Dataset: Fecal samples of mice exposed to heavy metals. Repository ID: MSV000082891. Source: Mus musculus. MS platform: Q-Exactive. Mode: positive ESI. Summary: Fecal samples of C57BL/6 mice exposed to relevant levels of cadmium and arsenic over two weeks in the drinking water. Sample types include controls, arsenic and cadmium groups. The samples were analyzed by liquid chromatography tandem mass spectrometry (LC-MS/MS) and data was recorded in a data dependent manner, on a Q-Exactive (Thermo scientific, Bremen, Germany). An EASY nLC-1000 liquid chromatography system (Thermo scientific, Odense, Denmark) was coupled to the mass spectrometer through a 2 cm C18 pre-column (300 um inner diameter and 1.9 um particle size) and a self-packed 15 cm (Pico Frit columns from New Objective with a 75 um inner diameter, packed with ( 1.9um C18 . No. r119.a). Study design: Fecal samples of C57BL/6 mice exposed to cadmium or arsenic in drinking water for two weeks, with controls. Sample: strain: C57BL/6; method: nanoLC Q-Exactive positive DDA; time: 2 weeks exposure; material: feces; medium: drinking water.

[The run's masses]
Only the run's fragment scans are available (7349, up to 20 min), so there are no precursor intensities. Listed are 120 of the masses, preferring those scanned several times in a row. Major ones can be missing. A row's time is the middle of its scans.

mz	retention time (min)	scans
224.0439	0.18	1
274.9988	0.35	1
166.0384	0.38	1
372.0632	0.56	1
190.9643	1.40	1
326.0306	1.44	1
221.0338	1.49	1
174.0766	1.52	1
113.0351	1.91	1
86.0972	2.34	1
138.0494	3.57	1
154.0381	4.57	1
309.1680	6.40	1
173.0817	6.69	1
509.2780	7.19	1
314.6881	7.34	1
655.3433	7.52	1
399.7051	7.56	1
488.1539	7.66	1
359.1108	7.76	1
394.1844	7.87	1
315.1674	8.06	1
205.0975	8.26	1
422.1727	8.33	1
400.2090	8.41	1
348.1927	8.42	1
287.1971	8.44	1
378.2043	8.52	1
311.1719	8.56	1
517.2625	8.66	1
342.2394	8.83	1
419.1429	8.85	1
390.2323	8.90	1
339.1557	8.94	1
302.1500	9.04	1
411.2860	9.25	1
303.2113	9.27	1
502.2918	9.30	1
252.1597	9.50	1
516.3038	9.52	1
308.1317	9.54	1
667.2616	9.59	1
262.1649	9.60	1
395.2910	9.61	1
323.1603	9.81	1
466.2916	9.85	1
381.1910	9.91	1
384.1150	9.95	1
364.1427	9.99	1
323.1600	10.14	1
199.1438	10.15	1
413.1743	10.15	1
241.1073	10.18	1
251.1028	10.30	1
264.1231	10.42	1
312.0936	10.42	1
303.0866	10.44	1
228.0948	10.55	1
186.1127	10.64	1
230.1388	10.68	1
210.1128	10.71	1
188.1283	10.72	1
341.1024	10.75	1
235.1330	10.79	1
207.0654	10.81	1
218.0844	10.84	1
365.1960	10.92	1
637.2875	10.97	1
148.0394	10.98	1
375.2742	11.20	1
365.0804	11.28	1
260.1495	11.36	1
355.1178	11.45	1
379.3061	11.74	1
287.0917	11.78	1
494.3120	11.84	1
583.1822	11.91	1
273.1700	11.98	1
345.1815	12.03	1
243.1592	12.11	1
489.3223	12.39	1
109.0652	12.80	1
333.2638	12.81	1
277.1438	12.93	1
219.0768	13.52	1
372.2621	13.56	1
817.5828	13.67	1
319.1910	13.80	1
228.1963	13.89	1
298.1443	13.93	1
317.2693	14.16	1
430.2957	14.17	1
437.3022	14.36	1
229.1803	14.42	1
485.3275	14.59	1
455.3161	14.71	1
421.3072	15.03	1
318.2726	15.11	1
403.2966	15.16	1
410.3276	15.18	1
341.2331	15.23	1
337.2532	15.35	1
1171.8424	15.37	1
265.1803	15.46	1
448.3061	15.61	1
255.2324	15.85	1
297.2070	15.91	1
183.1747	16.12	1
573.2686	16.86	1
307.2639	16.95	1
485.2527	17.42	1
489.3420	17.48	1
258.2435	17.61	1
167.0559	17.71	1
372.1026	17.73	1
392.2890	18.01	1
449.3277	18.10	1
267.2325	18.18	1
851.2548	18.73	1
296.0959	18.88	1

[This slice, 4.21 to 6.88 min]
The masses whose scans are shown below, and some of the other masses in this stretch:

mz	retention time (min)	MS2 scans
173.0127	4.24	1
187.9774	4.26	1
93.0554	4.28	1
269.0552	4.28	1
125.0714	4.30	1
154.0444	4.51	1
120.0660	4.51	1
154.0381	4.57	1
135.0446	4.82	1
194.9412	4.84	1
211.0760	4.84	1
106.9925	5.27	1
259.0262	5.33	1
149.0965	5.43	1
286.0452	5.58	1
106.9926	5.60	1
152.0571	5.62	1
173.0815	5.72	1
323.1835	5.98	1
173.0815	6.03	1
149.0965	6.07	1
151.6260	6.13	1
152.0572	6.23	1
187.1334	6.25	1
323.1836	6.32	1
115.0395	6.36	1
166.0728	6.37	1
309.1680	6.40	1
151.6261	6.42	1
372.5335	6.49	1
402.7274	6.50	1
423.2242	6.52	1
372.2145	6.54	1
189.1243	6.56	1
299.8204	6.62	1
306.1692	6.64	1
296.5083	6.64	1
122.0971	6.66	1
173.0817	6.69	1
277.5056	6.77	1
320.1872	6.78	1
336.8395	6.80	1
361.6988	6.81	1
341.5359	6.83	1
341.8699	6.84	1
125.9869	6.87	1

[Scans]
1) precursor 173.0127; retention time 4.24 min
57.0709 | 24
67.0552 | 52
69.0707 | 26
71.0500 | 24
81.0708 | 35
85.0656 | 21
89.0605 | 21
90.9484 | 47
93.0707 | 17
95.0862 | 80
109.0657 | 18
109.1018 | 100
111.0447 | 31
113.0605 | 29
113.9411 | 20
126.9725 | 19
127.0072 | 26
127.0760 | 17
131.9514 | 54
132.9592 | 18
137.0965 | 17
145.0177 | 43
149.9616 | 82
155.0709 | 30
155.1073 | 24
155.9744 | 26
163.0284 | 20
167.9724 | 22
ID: Precursor loses CO to 145.0177, CH2O2 to 127.0072. No formula scored well. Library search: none.

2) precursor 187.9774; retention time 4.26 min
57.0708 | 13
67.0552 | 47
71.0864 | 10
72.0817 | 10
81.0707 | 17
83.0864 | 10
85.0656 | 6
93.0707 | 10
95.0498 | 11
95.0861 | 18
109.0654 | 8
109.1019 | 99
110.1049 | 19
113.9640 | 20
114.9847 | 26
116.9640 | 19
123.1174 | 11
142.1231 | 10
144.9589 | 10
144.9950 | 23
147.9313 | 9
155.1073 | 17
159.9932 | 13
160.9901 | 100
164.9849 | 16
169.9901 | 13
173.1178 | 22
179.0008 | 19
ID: Likely iron adduct ion: FeC5H8O4+. Estimated probability 0.87.

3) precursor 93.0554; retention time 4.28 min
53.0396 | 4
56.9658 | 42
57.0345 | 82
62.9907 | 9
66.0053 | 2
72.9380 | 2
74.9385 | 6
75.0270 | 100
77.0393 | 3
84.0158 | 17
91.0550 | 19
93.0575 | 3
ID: Best ion formula, uncertain: C3H9O3+. This spectrum alone may not be enough to confirm it.

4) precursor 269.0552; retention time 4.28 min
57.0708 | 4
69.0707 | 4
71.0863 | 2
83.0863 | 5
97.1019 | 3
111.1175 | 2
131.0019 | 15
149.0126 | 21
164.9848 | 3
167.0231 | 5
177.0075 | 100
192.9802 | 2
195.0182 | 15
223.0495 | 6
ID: Reads as metal adduct ion. Estimated probability 0.77.

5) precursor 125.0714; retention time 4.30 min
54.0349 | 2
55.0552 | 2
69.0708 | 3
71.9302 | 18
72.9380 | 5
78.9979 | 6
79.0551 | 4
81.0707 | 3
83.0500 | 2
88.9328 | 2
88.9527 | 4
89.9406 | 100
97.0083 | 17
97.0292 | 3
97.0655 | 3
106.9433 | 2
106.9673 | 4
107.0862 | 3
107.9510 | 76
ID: Best ion formula, uncertain: C6H9N2O+. This spectrum alone may not be enough to confirm it. Much of the strong signal is not assigned to this ion.

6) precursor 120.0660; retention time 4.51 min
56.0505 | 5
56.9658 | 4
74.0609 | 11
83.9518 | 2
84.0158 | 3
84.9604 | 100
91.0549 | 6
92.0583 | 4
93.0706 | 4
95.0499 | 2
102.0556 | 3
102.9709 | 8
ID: Composition C4H10NO3+; not identified further. Much of the strong signal is not assigned to this ion.

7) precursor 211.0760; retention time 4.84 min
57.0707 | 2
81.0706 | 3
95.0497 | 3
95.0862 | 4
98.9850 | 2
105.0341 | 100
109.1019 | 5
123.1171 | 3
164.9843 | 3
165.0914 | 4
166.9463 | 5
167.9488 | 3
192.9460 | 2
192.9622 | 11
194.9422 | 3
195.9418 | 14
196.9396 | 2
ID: Composition C14H11O2+; not identified further. Estimated probability 0.93.
Peak assignments:
105.0341 C7H5O+
Structure candidates for C14H10O2 [M+H]+, most likely first:
Benzil, O=C(C(=O)c1ccccc1)c1ccccc1 (26%)
not listed (74%)

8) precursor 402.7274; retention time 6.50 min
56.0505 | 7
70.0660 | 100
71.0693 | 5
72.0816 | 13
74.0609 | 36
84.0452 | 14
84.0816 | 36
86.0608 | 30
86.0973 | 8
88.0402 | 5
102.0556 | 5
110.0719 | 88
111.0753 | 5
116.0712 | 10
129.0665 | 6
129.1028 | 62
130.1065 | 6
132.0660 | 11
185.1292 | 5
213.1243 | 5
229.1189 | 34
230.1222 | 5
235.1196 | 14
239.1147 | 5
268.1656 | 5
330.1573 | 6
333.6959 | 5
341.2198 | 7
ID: By mass alone: 132.0660 C5H10NO3+, 129.0665 C5H9N2O2+, 116.0712 C5H10NO2+, 86.0973 C5H12N+, 86.0608 C4H8NO+, 84.0816 C5H10N+, 84.0452 C4H6NO+, 74.0609 C3H8NO+, 72.0816 C4H10N+, 70.0660 C4H8N+, 56.0505 C3H6N+. Often a marker: 84.0816 (lysine or pipecolate immonium), 70.0660 (proline immonium); isomers are possible. No formula scored well. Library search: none.

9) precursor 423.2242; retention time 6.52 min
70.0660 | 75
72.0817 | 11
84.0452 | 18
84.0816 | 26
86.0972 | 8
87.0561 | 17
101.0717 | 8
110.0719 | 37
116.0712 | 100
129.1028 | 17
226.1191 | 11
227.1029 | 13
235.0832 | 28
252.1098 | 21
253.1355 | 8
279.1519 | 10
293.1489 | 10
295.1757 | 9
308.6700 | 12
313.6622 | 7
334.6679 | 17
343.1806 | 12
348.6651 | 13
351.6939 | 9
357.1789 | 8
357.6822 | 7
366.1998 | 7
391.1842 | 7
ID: Best ion formula, uncertain: C20H31N4O6+. Estimated probability 0.59.
Peak assignments:
357.1789 C15H25N4O6+ (C5H6 lost)
279.1519 C18H19N2O+
235.0832 C10H11N4O3+
227.1029 C10H15N2O4+
226.1191 C10H16N3O3+
129.1028 C6H13N2O+
116.0712 C5H10NO2+
110.0719 C5H8N3+
101.0717 C4H9N2O+
87.0561 C3H7N2O+
86.0972 C5H12N+
84.0816 C5H10N+
84.0452 C4H6NO+
72.0817 C4H10N+
70.0660 C4H8N+

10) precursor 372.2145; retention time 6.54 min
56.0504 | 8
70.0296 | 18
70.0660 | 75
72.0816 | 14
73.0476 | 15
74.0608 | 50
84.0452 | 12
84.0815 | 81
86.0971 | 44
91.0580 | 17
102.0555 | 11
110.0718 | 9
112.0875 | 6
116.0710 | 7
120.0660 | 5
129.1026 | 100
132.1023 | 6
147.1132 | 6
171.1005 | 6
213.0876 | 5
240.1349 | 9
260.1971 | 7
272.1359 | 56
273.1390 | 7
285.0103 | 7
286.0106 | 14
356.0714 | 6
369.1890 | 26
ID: By mass alone: 147.1132 C6H15N2O2+, 120.0660 C4H10NO3+, 116.0710 C5H10NO2+, 112.0875 C5H10N3+, 110.0718 C5H8N3+, 102.0555 C4H8NO2+, 86.0971 C5H12N+, 84.0815 C5H10N+, 84.0452 C4H6NO+, 74.0608 C3H8NO+, 72.0816 C4H10N+, 70.0660 C4H8N+, 70.0296 C3H4NO+, 56.0504 C3H6N+. Often a marker: 86.0971 (leucine or isoleucine immonium), 84.0815 (lysine or pipecolate immonium), 70.0660 (proline immonium); isomers are possible. No formula scored well. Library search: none.

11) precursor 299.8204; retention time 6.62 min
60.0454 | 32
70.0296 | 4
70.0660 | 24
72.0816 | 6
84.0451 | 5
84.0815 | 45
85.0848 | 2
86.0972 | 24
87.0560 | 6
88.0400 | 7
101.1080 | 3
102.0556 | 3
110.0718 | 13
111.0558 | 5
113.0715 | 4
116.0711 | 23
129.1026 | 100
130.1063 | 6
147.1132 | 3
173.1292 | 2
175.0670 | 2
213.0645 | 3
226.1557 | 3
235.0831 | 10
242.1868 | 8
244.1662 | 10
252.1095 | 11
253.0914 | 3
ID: By mass alone: 88.0400 C3H6NO2+, 87.0560 C3H7N2O+, 86.0972 C5H12N+, 84.0815 C5H10N+, 72.0816 C4H10N+, 70.0660 C4H8N+, 60.0454 C2H6NO+. Often a marker: 84.0815 (lysine or pipecolate immonium), 70.0660 (proline immonium); isomers are possible. No formula scored well. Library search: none.

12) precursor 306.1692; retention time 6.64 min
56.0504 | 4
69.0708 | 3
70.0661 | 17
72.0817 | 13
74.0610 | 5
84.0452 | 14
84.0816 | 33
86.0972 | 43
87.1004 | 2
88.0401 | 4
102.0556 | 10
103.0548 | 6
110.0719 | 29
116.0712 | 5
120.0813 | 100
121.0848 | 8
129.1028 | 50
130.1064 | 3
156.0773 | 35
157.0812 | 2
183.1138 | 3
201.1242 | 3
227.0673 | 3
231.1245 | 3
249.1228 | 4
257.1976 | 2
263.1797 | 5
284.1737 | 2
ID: By mass alone: 156.0773 C6H10N3O2+, 120.0813 C8H10N+, 116.0712 C5H10NO2+, 103.0548 C8H7+, 102.0556 C4H8NO2+, 86.0972 C5H12N+, 84.0816 C5H10N+, 84.0452 C4H6NO+, 72.0817 C4H10N+, 70.0661 C4H8N+. Often a marker: 120.0813 (phenylalanine immonium), 86.0972 (leucine or isoleucine immonium), 84.0816 (lysine or pipecolate immonium); isomers are possible. No formula scored well. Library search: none.

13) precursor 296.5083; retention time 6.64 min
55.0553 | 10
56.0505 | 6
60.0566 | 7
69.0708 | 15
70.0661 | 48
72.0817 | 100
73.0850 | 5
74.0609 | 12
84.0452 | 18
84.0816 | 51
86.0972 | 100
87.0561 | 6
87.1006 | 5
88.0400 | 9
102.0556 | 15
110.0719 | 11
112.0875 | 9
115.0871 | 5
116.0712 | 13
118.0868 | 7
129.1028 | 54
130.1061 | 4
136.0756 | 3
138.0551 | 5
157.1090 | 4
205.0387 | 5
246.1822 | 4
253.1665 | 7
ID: By mass alone: 88.0400 C3H6NO2+, 87.0561 C3H7N2O+, 86.0972 C5H12N+, 84.0816 C5H10N+, 84.0452 C4H6NO+, 74.0609 C3H8NO+, 72.0817 C4H10N+, 70.0661 C4H8N+, 69.0708 C5H9+, 56.0505 C3H6N+, 55.0553 C4H7+. Often a marker: 86.0972 (leucine or isoleucine immonium), 84.0816 (lysine or pipecolate immonium), 84.0452 (glutamate or glutamine fragment); isomers are possible. No formula scored well. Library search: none.

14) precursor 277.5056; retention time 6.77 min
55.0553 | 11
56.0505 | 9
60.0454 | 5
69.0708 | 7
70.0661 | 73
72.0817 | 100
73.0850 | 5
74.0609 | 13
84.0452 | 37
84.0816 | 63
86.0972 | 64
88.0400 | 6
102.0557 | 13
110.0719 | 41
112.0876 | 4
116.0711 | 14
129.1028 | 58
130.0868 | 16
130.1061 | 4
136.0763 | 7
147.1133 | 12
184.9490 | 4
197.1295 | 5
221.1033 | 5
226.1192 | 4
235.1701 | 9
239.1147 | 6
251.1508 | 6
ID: By mass alone: 74.0609 C3H8NO+, 72.0817 C4H10N+, 70.0661 C4H8N+, 69.0708 C5H9+, 60.0454 C2H6NO+, 56.0505 C3H6N+, 55.0553 C4H7+. Often a marker: 70.0661 (proline immonium); isomers are possible. No formula scored well. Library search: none.

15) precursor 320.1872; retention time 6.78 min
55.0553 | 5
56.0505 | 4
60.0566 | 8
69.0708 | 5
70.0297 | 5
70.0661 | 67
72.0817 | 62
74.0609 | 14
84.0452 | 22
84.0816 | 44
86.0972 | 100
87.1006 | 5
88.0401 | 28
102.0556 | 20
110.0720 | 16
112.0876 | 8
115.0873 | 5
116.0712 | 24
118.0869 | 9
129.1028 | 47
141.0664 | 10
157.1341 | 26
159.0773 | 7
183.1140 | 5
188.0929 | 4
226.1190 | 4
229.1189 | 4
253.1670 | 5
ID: By mass alone: 141.0664 C6H9N2O2+, 118.0869 C5H12NO2+, 116.0712 C5H10NO2+, 115.0873 C5H11N2O+, 102.0556 C4H8NO2+, 88.0401 C3H6NO2+, 86.0972 C5H12N+, 84.0816 C5H10N+, 84.0452 C4H6NO+, 74.0609 C3H8NO+, 72.0817 C4H10N+, 70.0661 C4H8N+, 69.0708 C5H9+. Often a marker: 86.0972 (leucine or isoleucine immonium), 84.0816 (lysine or pipecolate immonium), 84.0452 (glutamate or glutamine fragment); isomers are possible. Tentative formulas, best first: C18H26NO4+ 0.46. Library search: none.

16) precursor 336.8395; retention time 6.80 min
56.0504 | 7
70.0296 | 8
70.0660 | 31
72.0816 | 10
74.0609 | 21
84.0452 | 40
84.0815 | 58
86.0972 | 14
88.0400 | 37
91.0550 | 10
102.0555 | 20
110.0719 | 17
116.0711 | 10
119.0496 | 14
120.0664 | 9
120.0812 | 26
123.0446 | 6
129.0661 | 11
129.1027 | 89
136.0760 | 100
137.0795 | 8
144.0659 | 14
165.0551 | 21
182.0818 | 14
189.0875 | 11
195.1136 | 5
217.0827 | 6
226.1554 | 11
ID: By mass alone: 129.0661 C5H9N2O2+, 120.0812 C8H10N+, 120.0664 C4H10NO3+, 116.0711 C5H10NO2+, 102.0555 C4H8NO2+, 91.0550 C7H7+, 88.0400 C3H6NO2+, 86.0972 C5H12N+, 84.0815 C5H10N+, 84.0452 C4H6NO+, 74.0609 C3H8NO+, 72.0816 C4H10N+, 70.0660 C4H8N+, 70.0296 C3H4NO+, 56.0504 C3H6N+. Often a marker: 120.0812 (phenylalanine immonium), 84.0815 (lysine or pipecolate immonium), 84.0452 (glutamate or glutamine fragment); isomers are possible. No formula scored well. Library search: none.

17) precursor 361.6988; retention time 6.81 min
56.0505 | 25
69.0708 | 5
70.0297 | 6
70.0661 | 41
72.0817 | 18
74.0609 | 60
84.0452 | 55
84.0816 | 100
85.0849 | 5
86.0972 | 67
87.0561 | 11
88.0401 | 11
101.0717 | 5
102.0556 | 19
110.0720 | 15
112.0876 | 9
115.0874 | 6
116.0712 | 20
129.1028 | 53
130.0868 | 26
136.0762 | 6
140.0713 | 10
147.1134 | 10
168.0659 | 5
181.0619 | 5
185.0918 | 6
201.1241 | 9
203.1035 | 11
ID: By mass alone: 147.1134 C6H15N2O2+, 140.0713 C7H10NO2+, 116.0712 C5H10NO2+, 115.0874 C5H11N2O+, 102.0556 C4H8NO2+, 101.0717 C4H9N2O+, 88.0401 C3H6NO2+, 87.0561 C3H7N2O+, 86.0972 C5H12N+, 84.0816 C5H10N+, 84.0452 C4H6NO+, 74.0609 C3H8NO+, 72.0817 C4H10N+, 70.0661 C4H8N+, 70.0297 C3H4NO+, 69.0708 C5H9+, 56.0505 C3H6N+. Often a marker: 86.0972 (leucine or isoleucine immonium), 84.0816 (lysine or pipecolate immonium), 84.0452 (glutamate or glutamine fragment); isomers are possible. No formula scored well. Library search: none.

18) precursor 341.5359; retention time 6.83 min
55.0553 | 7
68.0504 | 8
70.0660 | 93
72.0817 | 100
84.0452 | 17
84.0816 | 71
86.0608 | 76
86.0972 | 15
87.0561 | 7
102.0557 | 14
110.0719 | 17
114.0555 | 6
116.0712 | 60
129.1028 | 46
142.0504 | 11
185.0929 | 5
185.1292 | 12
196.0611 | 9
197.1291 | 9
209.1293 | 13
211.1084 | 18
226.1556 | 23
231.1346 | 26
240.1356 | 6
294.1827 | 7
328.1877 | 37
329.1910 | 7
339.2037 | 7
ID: By mass alone: 116.0712 C5H10NO2+, 114.0555 C5H8NO2+, 102.0557 C4H8NO2+, 87.0561 C3H7N2O+, 86.0972 C5H12N+, 86.0608 C4H8NO+, 84.0816 C5H10N+, 84.0452 C4H6NO+, 72.0817 C4H10N+, 70.0660 C4H8N+, 68.0504 C4H6N+, 55.0553 C4H7+. Often a marker: 84.0816 (lysine or pipecolate immonium), 84.0452 (glutamate or glutamine fragment), 70.0660 (proline immonium); isomers are possible. No formula scored well. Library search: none.

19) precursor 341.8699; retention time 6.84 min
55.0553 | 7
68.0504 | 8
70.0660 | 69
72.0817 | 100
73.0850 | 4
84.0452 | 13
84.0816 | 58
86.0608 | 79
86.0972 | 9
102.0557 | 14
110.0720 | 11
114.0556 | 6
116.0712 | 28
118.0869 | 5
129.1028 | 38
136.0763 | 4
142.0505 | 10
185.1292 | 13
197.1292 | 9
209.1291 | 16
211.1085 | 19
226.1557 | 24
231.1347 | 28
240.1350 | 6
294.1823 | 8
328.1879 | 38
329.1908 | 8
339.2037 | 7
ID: By mass alone: 116.0712 C5H10NO2+, 114.0556 C5H8NO2+, 102.0557 C4H8NO2+, 86.0972 C5H12N+, 86.0608 C4H8NO+, 84.0816 C5H10N+, 84.0452 C4H6NO+, 72.0817 C4H10N+, 70.0660 C4H8N+, 68.0504 C4H6N+, 55.0553 C4H7+. Often a marker: 84.0816 (lysine or pipecolate immonium), 70.0660 (proline immonium); isomers are possible. No formula scored well. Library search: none.

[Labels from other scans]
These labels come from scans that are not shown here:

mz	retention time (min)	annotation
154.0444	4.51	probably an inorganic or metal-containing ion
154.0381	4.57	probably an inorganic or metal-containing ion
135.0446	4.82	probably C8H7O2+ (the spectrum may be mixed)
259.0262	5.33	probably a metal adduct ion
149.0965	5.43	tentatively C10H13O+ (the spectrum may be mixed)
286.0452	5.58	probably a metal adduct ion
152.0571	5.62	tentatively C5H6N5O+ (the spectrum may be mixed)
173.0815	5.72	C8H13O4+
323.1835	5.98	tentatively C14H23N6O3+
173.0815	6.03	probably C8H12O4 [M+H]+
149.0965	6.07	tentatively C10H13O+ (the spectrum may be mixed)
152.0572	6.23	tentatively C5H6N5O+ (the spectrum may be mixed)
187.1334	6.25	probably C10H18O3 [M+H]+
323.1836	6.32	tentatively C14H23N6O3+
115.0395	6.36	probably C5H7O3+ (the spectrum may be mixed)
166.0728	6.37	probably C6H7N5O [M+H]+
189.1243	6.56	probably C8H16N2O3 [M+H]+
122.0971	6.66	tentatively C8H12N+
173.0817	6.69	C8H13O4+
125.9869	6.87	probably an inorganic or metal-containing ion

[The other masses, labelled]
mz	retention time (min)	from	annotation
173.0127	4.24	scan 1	unknown
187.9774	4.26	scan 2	probably an iron adduct ion
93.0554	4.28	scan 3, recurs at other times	tentatively C3H9O3+ (perhaps background, or a peak's tail)
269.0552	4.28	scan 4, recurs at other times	probably a metal adduct ion (perhaps background, or a peak's tail)
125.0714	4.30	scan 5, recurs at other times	tentatively C6H9N2O+ (the spectrum may be mixed) (perhaps background, or a peak's tail)
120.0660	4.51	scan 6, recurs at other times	probably C4H10NO3+ (the spectrum may be mixed) (perhaps background, or a peak's tail)
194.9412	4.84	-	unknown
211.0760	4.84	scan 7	C14H11O2+
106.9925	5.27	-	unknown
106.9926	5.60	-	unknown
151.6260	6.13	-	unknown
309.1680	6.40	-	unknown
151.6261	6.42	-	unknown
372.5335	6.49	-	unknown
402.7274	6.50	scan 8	unknown
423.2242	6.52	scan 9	tentatively C20H31N4O6+
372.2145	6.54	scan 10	unknown
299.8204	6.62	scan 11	unknown
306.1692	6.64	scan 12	unknown
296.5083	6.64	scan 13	unknown
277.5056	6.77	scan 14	unknown
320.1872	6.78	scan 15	unknown
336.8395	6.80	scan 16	unknown
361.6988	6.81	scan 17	unknown
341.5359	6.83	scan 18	unknown
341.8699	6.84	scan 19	unknown